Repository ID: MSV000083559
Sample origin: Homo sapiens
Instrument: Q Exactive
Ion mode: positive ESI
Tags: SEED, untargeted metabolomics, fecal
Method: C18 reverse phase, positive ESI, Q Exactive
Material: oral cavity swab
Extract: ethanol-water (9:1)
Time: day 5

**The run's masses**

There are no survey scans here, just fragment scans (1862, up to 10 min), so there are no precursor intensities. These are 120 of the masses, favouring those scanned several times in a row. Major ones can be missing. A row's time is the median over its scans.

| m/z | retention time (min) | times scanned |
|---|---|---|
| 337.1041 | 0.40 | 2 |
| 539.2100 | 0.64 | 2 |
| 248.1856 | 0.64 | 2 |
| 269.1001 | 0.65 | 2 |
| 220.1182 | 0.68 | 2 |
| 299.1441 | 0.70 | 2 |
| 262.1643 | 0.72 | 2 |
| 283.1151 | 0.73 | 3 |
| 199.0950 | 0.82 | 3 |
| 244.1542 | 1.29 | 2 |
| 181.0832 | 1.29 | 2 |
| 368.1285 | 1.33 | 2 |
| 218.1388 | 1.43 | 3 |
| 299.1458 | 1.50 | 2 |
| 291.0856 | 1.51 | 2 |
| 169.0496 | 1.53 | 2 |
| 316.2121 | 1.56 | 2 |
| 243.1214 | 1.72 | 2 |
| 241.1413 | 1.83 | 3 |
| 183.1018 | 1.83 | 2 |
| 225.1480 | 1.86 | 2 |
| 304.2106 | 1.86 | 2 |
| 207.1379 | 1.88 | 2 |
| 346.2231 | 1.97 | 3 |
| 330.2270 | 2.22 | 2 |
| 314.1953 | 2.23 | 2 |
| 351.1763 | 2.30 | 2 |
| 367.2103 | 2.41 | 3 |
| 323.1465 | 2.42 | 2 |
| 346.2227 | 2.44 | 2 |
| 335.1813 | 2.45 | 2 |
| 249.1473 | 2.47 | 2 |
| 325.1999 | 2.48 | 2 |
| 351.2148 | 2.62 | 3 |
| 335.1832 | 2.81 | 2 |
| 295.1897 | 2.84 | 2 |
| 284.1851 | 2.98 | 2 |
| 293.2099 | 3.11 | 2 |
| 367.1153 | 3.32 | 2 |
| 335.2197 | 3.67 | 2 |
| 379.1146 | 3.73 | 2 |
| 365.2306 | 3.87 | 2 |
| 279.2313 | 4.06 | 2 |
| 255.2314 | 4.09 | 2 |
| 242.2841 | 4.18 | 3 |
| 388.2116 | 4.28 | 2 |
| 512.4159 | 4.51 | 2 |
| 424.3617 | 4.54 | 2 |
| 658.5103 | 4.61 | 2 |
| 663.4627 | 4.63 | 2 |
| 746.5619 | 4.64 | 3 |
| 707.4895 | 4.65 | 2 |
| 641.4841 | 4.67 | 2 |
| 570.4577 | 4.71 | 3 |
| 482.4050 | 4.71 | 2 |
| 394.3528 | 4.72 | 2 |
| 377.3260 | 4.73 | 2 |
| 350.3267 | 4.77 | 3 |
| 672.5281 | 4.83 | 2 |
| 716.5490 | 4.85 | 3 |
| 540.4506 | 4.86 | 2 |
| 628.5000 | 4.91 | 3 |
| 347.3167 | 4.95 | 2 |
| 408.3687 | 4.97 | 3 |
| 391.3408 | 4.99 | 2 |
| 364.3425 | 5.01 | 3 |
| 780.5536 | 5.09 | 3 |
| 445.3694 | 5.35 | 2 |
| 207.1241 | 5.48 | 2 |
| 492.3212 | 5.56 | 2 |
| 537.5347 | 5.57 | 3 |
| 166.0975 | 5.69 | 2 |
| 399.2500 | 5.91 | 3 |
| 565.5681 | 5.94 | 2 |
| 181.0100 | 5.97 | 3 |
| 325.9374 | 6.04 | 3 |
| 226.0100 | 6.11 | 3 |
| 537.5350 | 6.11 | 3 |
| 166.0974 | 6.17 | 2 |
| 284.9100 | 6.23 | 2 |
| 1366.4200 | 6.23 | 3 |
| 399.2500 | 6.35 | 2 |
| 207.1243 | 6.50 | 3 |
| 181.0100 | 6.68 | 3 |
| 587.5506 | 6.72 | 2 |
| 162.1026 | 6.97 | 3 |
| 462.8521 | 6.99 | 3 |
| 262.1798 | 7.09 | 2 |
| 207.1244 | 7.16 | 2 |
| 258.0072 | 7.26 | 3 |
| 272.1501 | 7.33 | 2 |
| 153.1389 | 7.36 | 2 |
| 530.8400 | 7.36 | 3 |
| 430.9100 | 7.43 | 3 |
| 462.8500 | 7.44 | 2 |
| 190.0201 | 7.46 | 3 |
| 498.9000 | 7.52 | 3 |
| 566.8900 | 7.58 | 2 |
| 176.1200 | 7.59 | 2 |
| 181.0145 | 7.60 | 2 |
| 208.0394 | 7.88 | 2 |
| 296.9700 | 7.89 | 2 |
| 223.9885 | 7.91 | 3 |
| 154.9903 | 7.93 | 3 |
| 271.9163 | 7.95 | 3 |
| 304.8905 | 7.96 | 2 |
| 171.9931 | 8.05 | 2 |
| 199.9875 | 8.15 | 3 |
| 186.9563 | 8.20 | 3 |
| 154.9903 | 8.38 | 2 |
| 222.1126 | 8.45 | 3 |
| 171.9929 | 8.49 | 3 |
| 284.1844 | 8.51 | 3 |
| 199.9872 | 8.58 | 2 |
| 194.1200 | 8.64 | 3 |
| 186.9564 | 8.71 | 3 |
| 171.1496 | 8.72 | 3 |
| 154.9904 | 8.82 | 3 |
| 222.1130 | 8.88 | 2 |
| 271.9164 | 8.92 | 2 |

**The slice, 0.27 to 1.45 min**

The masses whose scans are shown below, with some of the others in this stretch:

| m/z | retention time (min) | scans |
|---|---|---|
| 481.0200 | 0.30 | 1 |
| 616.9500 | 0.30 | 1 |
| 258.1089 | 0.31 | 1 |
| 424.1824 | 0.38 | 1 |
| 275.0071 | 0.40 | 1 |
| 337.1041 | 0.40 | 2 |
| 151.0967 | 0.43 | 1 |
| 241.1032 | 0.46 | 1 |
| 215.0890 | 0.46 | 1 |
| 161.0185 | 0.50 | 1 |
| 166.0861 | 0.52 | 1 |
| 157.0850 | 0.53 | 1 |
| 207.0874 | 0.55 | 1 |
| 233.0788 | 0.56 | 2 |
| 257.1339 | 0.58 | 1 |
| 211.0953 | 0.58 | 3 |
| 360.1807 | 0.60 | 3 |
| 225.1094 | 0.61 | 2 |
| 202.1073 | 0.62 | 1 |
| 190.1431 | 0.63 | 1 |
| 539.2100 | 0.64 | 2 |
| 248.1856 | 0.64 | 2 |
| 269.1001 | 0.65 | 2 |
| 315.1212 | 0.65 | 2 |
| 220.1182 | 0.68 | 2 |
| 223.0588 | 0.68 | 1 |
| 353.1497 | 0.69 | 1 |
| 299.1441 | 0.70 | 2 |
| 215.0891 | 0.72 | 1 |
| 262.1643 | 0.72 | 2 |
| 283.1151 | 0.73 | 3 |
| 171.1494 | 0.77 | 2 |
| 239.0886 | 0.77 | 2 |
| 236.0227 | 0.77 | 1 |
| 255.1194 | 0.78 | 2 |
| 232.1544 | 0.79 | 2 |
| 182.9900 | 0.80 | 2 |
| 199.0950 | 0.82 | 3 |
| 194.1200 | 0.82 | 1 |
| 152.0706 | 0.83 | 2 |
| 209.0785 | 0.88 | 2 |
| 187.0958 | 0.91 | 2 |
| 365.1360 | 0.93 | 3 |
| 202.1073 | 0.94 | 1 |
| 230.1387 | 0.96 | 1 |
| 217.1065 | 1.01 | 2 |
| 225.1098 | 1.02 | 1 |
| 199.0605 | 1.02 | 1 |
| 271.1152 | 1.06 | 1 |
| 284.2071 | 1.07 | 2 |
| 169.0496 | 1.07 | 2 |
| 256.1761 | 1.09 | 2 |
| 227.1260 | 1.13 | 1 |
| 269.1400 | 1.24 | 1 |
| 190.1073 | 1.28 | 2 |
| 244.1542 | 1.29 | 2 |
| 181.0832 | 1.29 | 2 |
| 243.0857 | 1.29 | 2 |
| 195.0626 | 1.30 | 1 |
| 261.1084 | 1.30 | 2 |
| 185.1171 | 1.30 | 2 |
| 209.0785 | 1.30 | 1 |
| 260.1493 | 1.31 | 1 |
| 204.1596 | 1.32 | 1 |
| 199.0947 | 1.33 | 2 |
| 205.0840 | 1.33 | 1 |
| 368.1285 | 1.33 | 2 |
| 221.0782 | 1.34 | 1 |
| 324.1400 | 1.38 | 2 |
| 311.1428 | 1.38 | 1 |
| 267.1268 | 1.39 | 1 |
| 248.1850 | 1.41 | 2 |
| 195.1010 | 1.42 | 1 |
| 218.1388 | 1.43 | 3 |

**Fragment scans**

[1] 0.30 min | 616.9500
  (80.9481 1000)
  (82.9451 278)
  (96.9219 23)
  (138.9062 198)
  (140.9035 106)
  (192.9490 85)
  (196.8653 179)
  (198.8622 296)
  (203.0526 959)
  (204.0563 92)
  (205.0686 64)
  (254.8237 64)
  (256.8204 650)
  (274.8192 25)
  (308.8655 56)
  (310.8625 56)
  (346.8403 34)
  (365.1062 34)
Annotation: Likely inorganic or metal-containing ion. (p = 0.80)

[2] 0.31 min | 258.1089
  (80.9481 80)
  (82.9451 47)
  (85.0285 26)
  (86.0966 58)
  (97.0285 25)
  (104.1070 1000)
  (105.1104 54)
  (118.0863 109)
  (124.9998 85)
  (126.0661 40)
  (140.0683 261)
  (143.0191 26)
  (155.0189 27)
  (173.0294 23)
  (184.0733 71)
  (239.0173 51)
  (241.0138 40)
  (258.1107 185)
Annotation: The ion is C8H21NO6P+. (p = 1.00).
Peaks: m/z 86.0966 C5H12N+ | m/z 104.1070 C5H14NO+ | m/z 118.0863 C5H12NO2+ | m/z 124.9998 C2H6O4P+ | m/z 184.0733 C5H15NO4P+ | m/z 258.1107 C8H21NO6P+ precursor

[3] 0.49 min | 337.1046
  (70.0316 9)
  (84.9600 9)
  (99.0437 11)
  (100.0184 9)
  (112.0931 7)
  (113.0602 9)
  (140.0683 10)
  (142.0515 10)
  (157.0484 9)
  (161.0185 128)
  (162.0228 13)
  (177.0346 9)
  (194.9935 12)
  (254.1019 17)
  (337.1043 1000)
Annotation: Best ion formula, uncertain: C18H18NaO5+. This scan alone may not settle the call.

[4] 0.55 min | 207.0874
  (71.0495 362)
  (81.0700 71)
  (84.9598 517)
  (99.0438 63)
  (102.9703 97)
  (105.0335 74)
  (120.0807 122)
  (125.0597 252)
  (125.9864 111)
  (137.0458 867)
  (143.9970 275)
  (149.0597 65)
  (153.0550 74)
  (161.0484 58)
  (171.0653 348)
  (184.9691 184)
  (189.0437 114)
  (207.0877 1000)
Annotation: Likely formula C9H10N4O2 ([M+H]+, ion C9H11N4O2+). (p = 0.93).
Peaks: m/z 71.0495 C4H7O+ | m/z 81.0700 C6H9+ | m/z 99.0438 C5H7O2+ | m/z 105.0335 C7H5O+ | m/z 120.0807 C8H10N+ | m/z 125.0597 C7H9O2+ | m/z 137.0458 C5H5N4O+ | m/z 171.0653 C9H7N4+ | m/z 207.0877 C9H11N4O2+ precursor

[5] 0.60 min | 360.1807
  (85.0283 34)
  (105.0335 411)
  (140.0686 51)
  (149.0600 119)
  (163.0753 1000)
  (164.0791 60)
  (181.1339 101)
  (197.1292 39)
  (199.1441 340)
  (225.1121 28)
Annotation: Tentatively Di(propylene glycol) dibenzoate, CC(COCC(C)OC(=O)c1ccccc1)OC(=O)c1ccccc1 (C20H22O5, [M+NH4]+). (p = 0.60). Class: Benzene and substituted derivatives.
Peaks: m/z 105.0335 C7H5O+ | m/z 149.0600 C9H9O2+ | m/z 163.0753 C10H11O2+
Chance of each structure for C20H22O5 [M+NH4]+: Di(propylene glycol) dibenzoate, CC(COCC(C)OC(=O)c1ccccc1)OC(=O)c1ccccc1, p=0.60 | 2-(2-benzoyloxypropoxy)propyl benzoate, CC(COC(=O)c1ccccc1)OCC(C)OC(=O)c1ccccc1, p=0.14 | 2-(1-benzoyloxypropan-2-yloxy)propyl benzoate, CC(COC(=O)c1ccccc1)OC(C)COC(=O)c1ccccc1, p=0.06 | 3-(3-benzoyloxypropoxy)propyl benzoate, O=C(OCCCOCCCOC(=O)c1ccccc1)c1ccccc1, p=0.04 | something else, p=0.16

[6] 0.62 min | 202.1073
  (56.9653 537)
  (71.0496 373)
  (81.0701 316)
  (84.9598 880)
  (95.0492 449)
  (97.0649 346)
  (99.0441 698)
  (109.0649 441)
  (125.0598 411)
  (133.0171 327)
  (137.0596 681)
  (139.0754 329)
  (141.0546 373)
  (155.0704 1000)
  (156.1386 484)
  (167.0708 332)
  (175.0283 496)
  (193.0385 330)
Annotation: Tentatively 4-(4-oxopentanoylamino)butanoic acid, CC(=O)CCC(=O)NCCCC(=O)O (C9H15NO4, [M+H]+). (p = 0.69).
Peaks: m/z 71.0496 C4H7O+ | m/z 81.0701 C6H9+ | m/z 95.0492 C6H7O+ | m/z 97.0649 C6H9O+ | m/z 99.0441 C5H7O2+ | m/z 109.0649 C7H9O+ | m/z 125.0598 C7H9O2+ | m/z 137.0596 C8H9O2+ | m/z 139.0754 C8H11O2+ | m/z 141.0546 C7H9O3+ | m/z 155.0704 C8H11O3+ | m/z 167.0708 C9H11O3+
Chance of each structure for C9H15NO4 [M+H]+: 4-(4-oxopentanoylamino)butanoic acid, CC(=O)CCC(=O)NCCCC(=O)O, p=0.69 | something else, p=0.31

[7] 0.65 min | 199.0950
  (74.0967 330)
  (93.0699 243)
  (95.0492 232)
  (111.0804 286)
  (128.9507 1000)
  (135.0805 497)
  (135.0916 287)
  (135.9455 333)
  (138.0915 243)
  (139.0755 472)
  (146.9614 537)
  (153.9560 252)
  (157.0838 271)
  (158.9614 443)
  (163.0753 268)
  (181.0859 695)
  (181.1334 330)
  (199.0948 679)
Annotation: Likely formula C10H14O4 ([M+H]+, ion C10H15O4+). Some main peaks are unassigned, so the spectrum may be mixed.

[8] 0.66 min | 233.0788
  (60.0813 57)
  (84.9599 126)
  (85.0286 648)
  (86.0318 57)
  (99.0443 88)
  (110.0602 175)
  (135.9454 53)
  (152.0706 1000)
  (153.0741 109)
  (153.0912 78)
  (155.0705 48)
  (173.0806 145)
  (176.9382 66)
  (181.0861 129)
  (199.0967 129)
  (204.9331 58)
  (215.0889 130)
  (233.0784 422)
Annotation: Best ion formula, uncertain: C11H14NaO4+. The call may need more than this one scan.

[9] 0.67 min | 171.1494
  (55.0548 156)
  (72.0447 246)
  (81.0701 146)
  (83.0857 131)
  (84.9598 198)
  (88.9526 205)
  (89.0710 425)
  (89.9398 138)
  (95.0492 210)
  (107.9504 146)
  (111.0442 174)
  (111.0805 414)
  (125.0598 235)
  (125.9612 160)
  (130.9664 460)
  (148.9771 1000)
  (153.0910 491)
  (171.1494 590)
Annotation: Best ion formula, uncertain: C9H19N2O+. Some main peaks are unassigned, so the spectrum may be mixed.

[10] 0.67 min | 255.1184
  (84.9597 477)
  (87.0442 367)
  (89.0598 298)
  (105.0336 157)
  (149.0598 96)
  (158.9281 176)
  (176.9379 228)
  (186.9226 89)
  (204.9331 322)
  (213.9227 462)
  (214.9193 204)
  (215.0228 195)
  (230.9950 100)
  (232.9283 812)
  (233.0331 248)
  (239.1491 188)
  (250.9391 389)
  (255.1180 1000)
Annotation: By mass alone: 89.0598 C4H9O2+, 87.0442 C4H7O2+.

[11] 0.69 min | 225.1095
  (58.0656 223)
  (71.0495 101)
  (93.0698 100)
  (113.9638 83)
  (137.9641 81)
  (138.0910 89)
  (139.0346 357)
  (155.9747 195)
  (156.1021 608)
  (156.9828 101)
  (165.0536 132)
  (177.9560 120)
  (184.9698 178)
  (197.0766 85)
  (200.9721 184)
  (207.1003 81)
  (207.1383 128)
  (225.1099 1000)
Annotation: Best ion formula, uncertain: C10H18NaO4+. This scan alone may not settle the call. Some main peaks are unassigned, so the spectrum may be mixed.

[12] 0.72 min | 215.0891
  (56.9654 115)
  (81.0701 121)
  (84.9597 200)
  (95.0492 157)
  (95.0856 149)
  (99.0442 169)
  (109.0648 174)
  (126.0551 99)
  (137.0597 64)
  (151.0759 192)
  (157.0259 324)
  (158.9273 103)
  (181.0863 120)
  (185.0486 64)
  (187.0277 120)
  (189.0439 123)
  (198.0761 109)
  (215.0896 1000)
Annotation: Best ion formula, uncertain: C8H16NaO5+. The call may need more than this one scan.

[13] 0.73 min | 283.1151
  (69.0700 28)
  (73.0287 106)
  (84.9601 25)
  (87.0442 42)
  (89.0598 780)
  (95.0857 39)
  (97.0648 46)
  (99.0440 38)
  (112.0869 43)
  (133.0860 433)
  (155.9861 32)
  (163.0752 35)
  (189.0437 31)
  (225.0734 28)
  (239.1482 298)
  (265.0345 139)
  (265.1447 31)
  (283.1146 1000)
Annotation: Likely formula C12H20O6 ([M+Na]+, ion C12H20NaO6+). This scan alone may not settle the call. (p = 0.86).
Peaks: m/z 73.0287 C3H5O2+ | m/z 87.0442 C4H7O2+ | m/z 89.0598 C4H9O2+ | m/z 95.0857 C7H11+ | m/z 97.0648 C6H9O+ | m/z 99.0440 C5H7O2+ | m/z 133.0860 C6H13O3+ | m/z 163.0752 C10H11O2+ | m/z 283.1146 C12H20NaO6+ precursor

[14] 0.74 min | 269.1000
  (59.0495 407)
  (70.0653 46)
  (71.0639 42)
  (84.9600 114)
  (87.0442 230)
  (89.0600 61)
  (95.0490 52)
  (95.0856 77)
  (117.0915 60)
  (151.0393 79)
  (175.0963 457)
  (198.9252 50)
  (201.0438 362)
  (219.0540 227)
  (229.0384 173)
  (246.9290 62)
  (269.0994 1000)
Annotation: By mass alone: 95.0856 C7H11+, 89.0600 C4H9O2+, 87.0442 C4H7O2+, 70.0653 C4H8N+, 59.0495 C3H7O+.

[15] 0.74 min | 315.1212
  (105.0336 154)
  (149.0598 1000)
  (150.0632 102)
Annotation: [M+H]+ of C18H18O5, probably Diethylene glycol dibenzoate, O=C(OCCOCCOC(=O)c1ccccc1)c1ccccc1. (p = 0.84).
Peaks: m/z 105.0336 C7H5O+ benzoyl | m/z 149.0598 C9H9O2+ (*CCOC(=O)c1ccccc1)
Chance of each structure for C18H18O5 [M+H]+: Diethylene glycol dibenzoate, O=C(OCCOCCOC(=O)c1ccccc1)c1ccccc1, p=0.84 | something else, p=0.16

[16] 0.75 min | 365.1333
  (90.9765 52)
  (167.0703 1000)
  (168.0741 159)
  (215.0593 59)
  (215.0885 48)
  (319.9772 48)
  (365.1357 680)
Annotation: Best ion formula, uncertain: C20H22NaO5+. This ion alone may not settle the call. (p = 0.51).
Peaks: m/z 167.0703 C9H11O3+ | m/z 215.0885 C8H16NaO5+ | m/z 365.1357 C20H22NaO5+ precursor

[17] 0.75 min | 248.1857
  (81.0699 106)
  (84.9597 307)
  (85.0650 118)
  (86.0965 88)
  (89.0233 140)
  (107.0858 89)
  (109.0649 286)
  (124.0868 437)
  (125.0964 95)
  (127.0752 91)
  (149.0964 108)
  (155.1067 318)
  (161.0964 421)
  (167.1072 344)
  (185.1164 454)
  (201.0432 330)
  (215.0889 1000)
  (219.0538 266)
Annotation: Likely formula C12H22O4 ([M+NH4]+, ion C12H26NO4+).

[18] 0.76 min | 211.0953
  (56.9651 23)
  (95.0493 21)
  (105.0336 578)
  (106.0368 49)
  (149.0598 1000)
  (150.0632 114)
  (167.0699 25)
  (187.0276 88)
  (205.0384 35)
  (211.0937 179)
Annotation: Tentatively 2-(2-Hydroxyethoxy)ethyl benzoate, O=C(OCCOCCO)c1ccccc1 or a related isomer (C11H14O4, [M+H]+). (p = 0.52).
Peaks: m/z 105.0336 C7H5O+ | m/z 149.0598 C9H9O2+
Chance of each structure for C11H14O4 [M+H]+: 2-(2-Hydroxyethoxy)ethyl benzoate, O=C(OCCOCCO)c1ccccc1, p=0.44 | something else, p=0.56

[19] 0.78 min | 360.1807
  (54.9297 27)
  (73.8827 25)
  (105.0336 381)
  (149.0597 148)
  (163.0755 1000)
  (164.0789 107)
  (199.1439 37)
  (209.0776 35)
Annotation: Tentatively Di(propylene glycol) dibenzoate, CC(COCC(C)OC(=O)c1ccccc1)OC(=O)c1ccccc1 (C20H22O5, [M+NH4]+). (p = 0.62). Class: Benzene and substituted derivatives.
Peaks: m/z 105.0336 C7H5O+ | m/z 149.0597 C9H9O2+ | m/z 163.0755 C10H11O2+
Chance of each structure for C20H22O5 [M+NH4]+: Di(propylene glycol) dibenzoate, CC(COCC(C)OC(=O)c1ccccc1)OC(=O)c1ccccc1, p=0.62 | 2-(2-benzoyloxypropoxy)propyl benzoate, CC(COC(=O)c1ccccc1)OCC(C)OC(=O)c1ccccc1, p=0.14 | 2-(1-benzoyloxypropan-2-yloxy)propyl benzoate, CC(COC(=O)c1ccccc1)OC(C)COC(=O)c1ccccc1, p=0.06 | 3-(3-benzoyloxypropoxy)propyl benzoate, O=C(OCCCOCCCOC(=O)c1ccccc1)c1ccccc1, p=0.04 | something else, p=0.14

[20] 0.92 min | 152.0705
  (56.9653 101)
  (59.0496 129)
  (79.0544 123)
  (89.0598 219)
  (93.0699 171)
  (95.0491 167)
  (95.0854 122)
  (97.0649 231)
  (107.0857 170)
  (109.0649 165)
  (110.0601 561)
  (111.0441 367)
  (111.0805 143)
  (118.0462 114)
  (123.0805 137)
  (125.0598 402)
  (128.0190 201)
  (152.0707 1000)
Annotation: The ion is C8H10NO2+. (p = 1.00).
Peaks: m/z 59.0496 C3H7O+ | m/z 79.0544 C6H7+ | m/z 93.0699 C7H9+ | m/z 95.0491 C6H7O+ | m/z 97.0649 C6H9O+ | m/z 109.0649 C7H9O+ | m/z 110.0601 C6H8NO+ | m/z 111.0441 C6H7O2+ | m/z 125.0598 C7H9O2+ | m/z 152.0707 C8H10NO2+ precursor

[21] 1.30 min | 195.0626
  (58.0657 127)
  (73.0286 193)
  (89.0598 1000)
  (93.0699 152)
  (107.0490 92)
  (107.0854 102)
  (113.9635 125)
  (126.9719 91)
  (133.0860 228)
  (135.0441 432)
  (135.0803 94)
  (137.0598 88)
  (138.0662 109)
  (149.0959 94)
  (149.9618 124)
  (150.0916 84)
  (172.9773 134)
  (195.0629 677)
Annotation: Best ion formula, uncertain: C8H12NaO4+. (p = 0.79).
Peaks: m/z 73.0286 C3H5O2+ | m/z 89.0598 C4H9O2+ | m/z 93.0699 C7H9+ | m/z 107.0490 C7H7O+ | m/z 135.0441 C8H7O2+ | m/z 137.0598 C8H9O2+ | m/z 195.0629 C8H12NaO4+ precursor

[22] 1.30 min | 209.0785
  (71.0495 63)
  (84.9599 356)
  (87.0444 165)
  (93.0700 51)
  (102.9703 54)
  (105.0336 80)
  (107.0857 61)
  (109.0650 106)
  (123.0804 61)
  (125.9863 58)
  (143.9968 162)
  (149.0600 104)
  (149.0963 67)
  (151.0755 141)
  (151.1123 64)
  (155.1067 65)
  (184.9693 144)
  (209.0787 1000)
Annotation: Likely formula C9H14O4 ([M+Na]+, ion C9H14NaO4+). This ion alone may not settle the call. (p = 0.77).
Peaks: m/z 71.0495 C4H7O+ | m/z 87.0444 C4H7O2+ | m/z 93.0700 C7H9+ | m/z 105.0336 C7H5O+ | m/z 107.0857 C8H11+ | m/z 109.0650 C7H9O+ | m/z 123.0804 C8H11O+ | m/z 149.0600 C9H9O2+ | m/z 151.0755 C9H11O2+ | m/z 209.0787 C9H14NaO4+ precursor

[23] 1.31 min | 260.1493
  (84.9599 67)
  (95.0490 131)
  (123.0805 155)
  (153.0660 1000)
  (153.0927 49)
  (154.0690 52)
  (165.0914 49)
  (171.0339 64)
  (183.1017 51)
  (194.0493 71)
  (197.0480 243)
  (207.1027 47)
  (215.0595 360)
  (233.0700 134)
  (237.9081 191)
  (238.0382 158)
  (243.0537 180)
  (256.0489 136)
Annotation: Best ion formula, uncertain: C12H22NO5+. Some main peaks are unassigned, so the spectrum may be mixed.

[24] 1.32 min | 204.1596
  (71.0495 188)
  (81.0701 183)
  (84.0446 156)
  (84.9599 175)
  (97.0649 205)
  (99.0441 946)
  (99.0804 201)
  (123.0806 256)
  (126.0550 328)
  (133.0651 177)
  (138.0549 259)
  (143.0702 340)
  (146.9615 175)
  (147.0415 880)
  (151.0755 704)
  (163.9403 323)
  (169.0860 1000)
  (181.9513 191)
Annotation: Best ion formula, uncertain: C10H22NO3+. Some main peaks are unassigned, so the spectrum may be mixed.

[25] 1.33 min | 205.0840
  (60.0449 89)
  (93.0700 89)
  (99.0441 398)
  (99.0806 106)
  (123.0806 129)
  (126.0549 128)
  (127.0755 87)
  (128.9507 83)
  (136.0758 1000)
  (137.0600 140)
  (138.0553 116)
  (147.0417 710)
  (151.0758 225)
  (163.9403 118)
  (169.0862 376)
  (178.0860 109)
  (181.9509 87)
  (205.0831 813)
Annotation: Likely formula C10H14O3 ([M+Na]+, ion C10H14NaO3+). This scan alone may not settle the call. (p = 0.70).
Peaks: m/z 93.0700 C7H9+ | m/z 99.0441 C5H7O2+ | m/z 99.0806 C6H11O+ | m/z 123.0806 C8H11O+ | m/z 127.0755 C7H11O2+ | m/z 137.0600 C8H9O2+ | m/z 147.0417 C7H8NaO2+ | m/z 151.0758 C9H11O2+ | m/z 169.0862 C9H13O3+ | m/z 205.0831 C10H14NaO3+ precursor

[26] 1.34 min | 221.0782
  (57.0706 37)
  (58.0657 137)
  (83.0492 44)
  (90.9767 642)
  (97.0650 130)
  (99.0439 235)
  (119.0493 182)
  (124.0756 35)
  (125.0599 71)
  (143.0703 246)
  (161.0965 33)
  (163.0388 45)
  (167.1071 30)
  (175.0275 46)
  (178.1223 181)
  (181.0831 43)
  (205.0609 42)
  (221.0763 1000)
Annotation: By mass alone: 58.0657 C3H8N+, 57.0706 C4H9+.

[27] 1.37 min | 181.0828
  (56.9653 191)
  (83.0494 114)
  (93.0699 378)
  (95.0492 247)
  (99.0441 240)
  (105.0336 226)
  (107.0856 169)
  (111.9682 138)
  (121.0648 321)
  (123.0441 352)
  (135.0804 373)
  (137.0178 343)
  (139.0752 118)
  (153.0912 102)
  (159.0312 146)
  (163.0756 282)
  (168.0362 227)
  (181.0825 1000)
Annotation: Best ion formula, uncertain: C8H14NaO3+. This scan alone may not settle the call.

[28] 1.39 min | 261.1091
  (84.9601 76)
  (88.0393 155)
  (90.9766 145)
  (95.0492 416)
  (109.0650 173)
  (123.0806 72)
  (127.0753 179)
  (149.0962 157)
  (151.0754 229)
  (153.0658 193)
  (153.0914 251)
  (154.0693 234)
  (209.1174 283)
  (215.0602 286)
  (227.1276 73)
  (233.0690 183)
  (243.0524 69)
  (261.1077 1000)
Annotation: Best ion formula, uncertain: C13H18NaO4+. This scan alone may not settle the call. (p = 0.82).
Peaks: m/z 95.0492 C6H7O+ | m/z 109.0650 C7H9O+ | m/z 123.0806 C8H11O+ | m/z 127.0753 C7H11O2+ | m/z 149.0962 C10H13O+ | m/z 151.0754 C9H11O2+ | m/z 153.0914 C9H13O2+ | m/z 209.1174 C12H17O3+ | m/z 261.1077 C13H18NaO4+ precursor

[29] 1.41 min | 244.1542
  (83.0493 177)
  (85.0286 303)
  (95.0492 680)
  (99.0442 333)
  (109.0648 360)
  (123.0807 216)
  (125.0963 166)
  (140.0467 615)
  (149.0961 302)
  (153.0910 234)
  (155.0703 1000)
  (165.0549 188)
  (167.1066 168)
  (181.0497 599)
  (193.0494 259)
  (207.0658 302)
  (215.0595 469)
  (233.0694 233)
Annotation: Likely formula C12H18O4 ([M+NH4]+, ion C12H22NO4+). (p = 0.80).
Peaks: m/z 83.0493 C5H7O+ | m/z 85.0286 C4H5O2+ | m/z 95.0492 C6H7O+ | m/z 99.0442 C5H7O2+ | m/z 109.0648 C7H9O+ | m/z 123.0807 C8H11O+ | m/z 125.0963 C8H13O+ | m/z 149.0961 C10H13O+ | m/z 153.0910 C9H13O2+ | m/z 155.0703 C8H11O3+ | m/z 167.1066 C10H15O2+

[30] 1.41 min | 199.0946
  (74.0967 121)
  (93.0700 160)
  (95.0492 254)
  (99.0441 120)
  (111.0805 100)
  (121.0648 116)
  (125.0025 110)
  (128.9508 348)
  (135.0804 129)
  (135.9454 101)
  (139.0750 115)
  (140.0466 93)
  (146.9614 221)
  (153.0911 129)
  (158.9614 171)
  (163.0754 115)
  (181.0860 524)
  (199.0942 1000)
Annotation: Unknown.

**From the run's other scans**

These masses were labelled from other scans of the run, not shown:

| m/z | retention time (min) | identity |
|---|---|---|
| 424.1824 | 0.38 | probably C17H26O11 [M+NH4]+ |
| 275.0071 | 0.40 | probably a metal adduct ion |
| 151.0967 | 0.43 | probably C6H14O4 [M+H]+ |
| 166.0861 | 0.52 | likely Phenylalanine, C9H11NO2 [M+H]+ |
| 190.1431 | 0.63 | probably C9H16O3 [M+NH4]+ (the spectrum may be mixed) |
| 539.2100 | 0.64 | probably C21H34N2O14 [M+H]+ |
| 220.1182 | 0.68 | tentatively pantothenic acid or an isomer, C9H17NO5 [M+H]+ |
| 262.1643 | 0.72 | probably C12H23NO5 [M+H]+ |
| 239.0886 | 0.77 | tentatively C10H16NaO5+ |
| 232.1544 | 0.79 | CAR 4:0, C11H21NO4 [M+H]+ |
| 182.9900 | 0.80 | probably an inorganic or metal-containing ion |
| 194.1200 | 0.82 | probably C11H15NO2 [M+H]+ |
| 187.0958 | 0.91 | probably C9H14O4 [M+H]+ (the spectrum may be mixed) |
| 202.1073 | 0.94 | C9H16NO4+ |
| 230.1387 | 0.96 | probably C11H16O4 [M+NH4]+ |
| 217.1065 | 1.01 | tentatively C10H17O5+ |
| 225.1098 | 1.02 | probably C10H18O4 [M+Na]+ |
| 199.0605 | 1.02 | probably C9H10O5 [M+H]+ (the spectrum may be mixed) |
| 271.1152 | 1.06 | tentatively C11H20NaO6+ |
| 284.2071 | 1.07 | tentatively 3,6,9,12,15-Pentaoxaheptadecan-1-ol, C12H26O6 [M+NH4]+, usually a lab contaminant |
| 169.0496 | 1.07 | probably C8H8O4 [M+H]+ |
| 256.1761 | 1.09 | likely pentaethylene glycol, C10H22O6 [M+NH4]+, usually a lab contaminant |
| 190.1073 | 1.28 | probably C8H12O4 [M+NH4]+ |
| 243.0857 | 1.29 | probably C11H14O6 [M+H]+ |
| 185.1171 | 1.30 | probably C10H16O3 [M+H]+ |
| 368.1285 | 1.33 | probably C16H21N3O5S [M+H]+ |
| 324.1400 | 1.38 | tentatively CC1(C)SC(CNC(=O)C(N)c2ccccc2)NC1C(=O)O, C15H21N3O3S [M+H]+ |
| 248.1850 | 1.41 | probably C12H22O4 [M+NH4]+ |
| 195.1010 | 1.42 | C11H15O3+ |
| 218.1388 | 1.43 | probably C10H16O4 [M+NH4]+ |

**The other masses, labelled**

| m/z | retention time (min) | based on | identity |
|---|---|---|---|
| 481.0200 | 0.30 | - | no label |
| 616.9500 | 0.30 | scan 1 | probably an inorganic or metal-containing ion |
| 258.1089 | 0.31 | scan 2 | C8H21NO6P+ |
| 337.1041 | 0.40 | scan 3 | tentatively C18H18NaO5+ |
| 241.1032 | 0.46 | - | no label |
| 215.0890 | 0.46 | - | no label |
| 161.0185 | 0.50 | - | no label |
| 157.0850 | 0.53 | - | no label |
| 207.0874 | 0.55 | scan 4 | probably C9H10N4O2 [M+H]+ |
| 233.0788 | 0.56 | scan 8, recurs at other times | tentatively C11H14NaO4+ (perhaps background, or a peak's tail) |
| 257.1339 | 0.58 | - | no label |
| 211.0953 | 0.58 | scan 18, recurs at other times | tentatively 2-(2-Hydroxyethoxy)ethyl benzoate or an isomer, C11H14O4 [M+H]+, usually a lab contaminant (perhaps background, or a peak's tail) |
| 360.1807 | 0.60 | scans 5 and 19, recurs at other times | tentatively Di(propylene glycol) dibenzoate, C20H22O5 [M+NH4]+, usually a lab contaminant (perhaps background, or a peak's tail) |
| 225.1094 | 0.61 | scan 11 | tentatively C10H18NaO4+ (the spectrum may be mixed) |
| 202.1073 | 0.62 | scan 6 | tentatively 4-(4-oxopentanoylamino)butanoic acid, C9H15NO4 [M+H]+ |
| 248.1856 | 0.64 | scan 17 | probably C12H22O4 [M+NH4]+ |
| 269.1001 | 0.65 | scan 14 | no label |
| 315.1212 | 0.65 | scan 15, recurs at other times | likely Diethylene glycol dibenzoate, C18H18O5 [M+H]+, usually a lab contaminant (perhaps background, or a peak's tail) |
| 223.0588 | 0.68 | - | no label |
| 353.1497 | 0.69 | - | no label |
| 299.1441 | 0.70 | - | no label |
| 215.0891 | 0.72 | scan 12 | tentatively C8H16NaO5+ |
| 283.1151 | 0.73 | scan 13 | probably C12H20O6 [M+Na]+ |
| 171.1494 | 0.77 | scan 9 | tentatively C9H19N2O+ (the spectrum may be mixed) |
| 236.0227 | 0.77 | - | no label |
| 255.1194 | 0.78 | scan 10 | no label |
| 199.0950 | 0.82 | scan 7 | probably C10H14O4 [M+H]+ (the spectrum may be mixed) |
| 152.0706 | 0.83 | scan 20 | C8H10NO2+ |
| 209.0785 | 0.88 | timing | probably [M+Na]+ of the molecule that gives 187.0958 (C9H14O4) |
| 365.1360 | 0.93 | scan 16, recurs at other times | tentatively C20H22NaO5+ (perhaps background, or a peak's tail) |
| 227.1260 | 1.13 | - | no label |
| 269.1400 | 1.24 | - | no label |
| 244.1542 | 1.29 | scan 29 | probably C12H18O4 [M+NH4]+ |
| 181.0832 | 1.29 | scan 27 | tentatively C8H14NaO3+ |
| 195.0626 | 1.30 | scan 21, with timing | probably [M+Na]+ of the molecule that gives 190.1073 (C8H12O4) |
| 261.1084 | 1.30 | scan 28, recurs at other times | tentatively C13H18NaO4+ (perhaps background, or a peak's tail) |
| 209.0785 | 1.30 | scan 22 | probably C9H14O4 [M+Na]+ |
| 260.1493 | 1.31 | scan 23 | tentatively C12H22NO5+ (the spectrum may be mixed) |
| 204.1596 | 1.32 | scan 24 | tentatively C10H22NO3+ (the spectrum may be mixed) |
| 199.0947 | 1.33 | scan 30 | no label |
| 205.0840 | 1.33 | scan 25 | probably C10H14O3 [M+Na]+ |
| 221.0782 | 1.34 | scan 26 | no label |
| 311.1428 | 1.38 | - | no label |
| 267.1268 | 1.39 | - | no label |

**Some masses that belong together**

- At 0.91 min, 2 masses probably come from one molecule, C9H14O4: 187.0958 [M+H]+ and 209.0785 [M+Na]+.
- At 1.28 min, 2 masses probably come from one molecule, C8H12O4: 190.1073 [M+NH4]+ and 195.0626 [M+Na]+.